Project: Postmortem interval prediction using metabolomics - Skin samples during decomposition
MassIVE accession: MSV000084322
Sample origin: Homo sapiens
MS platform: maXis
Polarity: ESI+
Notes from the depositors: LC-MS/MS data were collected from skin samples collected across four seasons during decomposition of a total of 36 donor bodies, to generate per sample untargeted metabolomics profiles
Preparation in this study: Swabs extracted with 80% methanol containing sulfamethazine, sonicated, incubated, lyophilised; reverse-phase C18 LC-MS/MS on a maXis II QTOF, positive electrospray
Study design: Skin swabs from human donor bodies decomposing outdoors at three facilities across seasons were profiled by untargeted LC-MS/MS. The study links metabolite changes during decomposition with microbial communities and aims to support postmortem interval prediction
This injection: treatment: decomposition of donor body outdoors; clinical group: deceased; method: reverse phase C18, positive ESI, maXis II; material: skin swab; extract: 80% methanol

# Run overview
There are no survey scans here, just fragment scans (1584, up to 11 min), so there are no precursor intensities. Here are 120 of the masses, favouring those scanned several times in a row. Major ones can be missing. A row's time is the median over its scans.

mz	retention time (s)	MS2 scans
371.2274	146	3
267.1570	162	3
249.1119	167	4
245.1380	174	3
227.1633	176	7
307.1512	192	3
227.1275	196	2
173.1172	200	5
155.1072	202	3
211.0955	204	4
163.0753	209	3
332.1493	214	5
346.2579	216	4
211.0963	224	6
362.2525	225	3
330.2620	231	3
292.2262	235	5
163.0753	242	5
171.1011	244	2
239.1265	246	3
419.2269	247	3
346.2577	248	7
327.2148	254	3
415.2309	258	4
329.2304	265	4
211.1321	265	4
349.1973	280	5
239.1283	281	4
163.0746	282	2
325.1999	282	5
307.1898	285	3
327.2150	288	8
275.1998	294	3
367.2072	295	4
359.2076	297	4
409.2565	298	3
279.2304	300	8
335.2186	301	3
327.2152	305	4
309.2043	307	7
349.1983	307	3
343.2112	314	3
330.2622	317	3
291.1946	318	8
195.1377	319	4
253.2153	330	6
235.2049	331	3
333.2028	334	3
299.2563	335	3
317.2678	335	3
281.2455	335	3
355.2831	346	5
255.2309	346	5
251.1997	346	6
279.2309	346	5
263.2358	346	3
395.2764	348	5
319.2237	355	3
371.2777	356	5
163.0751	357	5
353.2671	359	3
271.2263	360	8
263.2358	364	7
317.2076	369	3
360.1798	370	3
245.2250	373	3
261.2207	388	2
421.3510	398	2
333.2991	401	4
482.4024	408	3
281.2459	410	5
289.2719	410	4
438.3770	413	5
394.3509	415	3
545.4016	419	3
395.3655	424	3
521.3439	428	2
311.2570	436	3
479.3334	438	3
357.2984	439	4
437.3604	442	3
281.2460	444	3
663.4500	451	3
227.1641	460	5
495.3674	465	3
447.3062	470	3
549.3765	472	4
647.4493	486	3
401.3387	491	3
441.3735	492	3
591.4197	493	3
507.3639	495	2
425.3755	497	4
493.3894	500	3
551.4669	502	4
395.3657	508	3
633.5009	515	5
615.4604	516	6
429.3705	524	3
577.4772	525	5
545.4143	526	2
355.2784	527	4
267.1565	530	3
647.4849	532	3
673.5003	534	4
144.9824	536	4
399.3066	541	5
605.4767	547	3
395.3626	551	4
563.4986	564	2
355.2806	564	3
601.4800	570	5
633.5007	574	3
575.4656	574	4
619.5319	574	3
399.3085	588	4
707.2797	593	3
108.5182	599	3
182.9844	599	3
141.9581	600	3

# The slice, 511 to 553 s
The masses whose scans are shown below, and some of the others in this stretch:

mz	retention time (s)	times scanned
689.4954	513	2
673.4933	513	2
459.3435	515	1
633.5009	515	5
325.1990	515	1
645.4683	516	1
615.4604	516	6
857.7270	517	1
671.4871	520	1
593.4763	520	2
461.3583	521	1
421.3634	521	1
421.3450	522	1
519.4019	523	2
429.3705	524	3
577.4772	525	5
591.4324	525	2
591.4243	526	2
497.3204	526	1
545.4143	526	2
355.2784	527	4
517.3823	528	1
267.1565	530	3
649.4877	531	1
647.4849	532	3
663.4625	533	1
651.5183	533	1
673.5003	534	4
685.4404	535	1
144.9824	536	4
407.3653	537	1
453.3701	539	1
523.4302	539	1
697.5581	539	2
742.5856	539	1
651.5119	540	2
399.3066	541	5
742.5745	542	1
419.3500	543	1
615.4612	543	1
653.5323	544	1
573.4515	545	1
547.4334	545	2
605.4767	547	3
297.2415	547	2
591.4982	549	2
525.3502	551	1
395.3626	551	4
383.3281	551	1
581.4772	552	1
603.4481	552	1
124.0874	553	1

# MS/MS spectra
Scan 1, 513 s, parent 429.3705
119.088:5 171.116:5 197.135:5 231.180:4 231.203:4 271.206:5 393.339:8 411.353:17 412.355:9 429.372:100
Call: Tentative composition C29H49O2+. A better scan would help confirm this.

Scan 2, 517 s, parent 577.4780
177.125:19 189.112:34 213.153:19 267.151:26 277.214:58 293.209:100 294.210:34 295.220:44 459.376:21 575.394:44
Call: Tentative composition C36H65O5+. A better scan would help confirm this. Some main peaks are unassigned, so the spectrum may be mixed.

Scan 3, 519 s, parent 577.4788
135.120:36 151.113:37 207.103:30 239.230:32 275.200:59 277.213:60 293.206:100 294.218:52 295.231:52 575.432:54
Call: Tentative composition C36H65O5+. A better scan would help confirm this. Some main peaks are unassigned, so the spectrum may be mixed.

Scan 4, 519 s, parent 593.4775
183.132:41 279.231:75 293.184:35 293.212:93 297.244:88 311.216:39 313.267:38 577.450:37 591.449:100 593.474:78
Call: Tentative composition C36H65O6+. A better scan would help confirm this.

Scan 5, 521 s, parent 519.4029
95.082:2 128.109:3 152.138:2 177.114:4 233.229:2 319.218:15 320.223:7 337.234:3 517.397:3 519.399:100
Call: Tentative composition C30H56NaO5+. This ion alone may not settle the call.

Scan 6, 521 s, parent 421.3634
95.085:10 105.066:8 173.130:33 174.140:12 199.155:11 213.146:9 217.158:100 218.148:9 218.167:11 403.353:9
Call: Candidate ion formulas, none certain: C22H49N2O5+ 0.25. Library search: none.

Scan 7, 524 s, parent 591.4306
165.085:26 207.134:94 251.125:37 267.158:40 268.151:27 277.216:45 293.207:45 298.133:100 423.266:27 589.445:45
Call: Formula: undetermined. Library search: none.

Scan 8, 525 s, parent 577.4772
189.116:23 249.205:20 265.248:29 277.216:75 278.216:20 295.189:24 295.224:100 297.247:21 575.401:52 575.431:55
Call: Tentative composition C36H65O5+. A better scan would help confirm this. Some main peaks are unassigned, so the spectrum may be mixed.

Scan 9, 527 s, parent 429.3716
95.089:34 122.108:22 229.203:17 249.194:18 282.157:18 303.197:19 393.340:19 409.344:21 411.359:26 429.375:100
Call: Tentative composition C29H49O2+. Some main peaks are unassigned, so the spectrum may be mixed.

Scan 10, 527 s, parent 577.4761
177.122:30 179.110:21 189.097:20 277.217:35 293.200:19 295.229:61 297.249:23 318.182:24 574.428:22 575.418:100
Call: Tentative composition C36H65O5+. A better scan would help confirm this. Some main peaks are unassigned, so the spectrum may be mixed.

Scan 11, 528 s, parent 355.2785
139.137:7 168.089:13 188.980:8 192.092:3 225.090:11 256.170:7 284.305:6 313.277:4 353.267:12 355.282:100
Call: Tentative composition C19H40NaO4+. May be an in-source fragment.

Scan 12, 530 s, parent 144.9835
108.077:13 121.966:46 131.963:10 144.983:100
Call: Tentative composition C5H2N2NaS+.

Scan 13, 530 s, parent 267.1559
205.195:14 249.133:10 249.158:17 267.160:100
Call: Tentative composition C15H23O4+. A better scan would help confirm this.

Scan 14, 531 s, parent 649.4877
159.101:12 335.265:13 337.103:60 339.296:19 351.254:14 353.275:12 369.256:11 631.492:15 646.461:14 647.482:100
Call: Candidate ion formulas, none certain: C34H70N2O7P+ 0.09. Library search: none.

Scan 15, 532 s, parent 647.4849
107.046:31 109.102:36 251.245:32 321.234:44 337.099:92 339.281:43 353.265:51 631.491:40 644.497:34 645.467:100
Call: Fragments with one fitting formula: 109.102 C8H13+. Formula: undetermined. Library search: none.

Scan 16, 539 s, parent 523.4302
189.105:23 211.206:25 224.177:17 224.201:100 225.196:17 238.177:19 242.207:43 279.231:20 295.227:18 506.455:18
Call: Tentative composition C32H59O5+. A better scan would help confirm this. Some main peaks are unassigned, so the spectrum may be mixed.

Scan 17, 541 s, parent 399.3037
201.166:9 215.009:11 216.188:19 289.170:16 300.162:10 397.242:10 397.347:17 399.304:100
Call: Tentative composition C28H40Na+. This ion alone may not settle the call.

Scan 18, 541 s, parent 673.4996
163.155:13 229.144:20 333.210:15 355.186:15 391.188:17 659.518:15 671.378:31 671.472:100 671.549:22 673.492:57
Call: Fragments with one fitting formula: 163.155 C6H19N4O+. Formula: undetermined. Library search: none.

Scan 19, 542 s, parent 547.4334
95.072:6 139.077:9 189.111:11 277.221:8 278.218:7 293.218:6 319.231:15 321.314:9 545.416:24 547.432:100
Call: Tentative composition C32H60NaO5+. This ion alone may not settle the call.

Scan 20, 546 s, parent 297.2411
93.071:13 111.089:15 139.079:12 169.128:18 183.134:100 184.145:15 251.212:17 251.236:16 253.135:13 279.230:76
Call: Tentative composition C18H33O3+. A better scan would help confirm this. Some main peaks are unassigned, so the spectrum may be mixed.

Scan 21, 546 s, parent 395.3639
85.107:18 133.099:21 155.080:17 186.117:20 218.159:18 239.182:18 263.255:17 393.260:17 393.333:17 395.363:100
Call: Tentative composition C29H47+. A better scan would help confirm this. Some main peaks are unassigned, so the spectrum may be mixed.

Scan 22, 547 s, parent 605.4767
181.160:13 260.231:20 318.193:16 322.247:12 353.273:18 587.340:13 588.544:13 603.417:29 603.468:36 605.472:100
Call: Formula: undetermined. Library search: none.

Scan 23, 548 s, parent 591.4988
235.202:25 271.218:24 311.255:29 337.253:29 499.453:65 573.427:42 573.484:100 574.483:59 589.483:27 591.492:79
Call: Tentative composition C37H67O5+. Some main peaks are unassigned, so the spectrum may be mixed.

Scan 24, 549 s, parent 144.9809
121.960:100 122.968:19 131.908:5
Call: Tentative composition C5H2N2NaS+. A better scan would help confirm this. Some main peaks are unassigned, so the spectrum may be mixed.

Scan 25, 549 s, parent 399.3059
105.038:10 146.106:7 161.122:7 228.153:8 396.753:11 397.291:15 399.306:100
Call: Tentative composition C28H40Na+. This ion alone may not settle the call.

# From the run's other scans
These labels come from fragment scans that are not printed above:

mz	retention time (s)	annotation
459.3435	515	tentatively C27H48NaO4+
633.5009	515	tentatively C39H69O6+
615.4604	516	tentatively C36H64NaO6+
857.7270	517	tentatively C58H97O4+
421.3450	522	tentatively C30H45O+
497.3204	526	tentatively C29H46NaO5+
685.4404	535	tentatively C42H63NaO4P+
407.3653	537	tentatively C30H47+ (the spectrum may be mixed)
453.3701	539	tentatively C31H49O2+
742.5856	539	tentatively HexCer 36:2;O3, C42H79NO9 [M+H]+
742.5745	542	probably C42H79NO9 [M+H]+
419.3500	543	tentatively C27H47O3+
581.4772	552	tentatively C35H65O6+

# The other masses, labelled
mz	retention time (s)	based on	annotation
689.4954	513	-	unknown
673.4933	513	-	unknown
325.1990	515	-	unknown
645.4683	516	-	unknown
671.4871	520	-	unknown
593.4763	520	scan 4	tentatively C36H65O6+
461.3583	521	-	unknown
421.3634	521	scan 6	unknown
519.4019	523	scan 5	tentatively C30H56NaO5+
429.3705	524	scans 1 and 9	tentatively C29H49O2+
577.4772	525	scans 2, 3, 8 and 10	tentatively C36H65O5+ (the spectrum may be mixed)
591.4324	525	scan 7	unknown
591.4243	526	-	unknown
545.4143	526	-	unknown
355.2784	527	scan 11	tentatively C19H40NaO4+
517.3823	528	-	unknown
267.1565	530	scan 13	tentatively C15H23O4+
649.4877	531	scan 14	unknown
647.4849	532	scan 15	unknown
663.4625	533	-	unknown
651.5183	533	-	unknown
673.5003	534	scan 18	unknown
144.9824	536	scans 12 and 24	tentatively C5H2N2NaS+
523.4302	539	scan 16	tentatively C32H59O5+ (the spectrum may be mixed)
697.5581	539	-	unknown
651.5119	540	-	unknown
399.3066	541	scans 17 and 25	tentatively C28H40Na+
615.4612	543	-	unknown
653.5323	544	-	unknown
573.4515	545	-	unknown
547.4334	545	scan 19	tentatively C32H60NaO5+
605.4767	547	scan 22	unknown
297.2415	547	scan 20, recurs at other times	tentatively C18H33O3+ (the spectrum may be mixed) (perhaps background, or a peak's tail)
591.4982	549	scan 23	tentatively C37H67O5+ (the spectrum may be mixed)
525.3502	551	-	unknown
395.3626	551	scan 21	tentatively C29H47+ (the spectrum may be mixed)
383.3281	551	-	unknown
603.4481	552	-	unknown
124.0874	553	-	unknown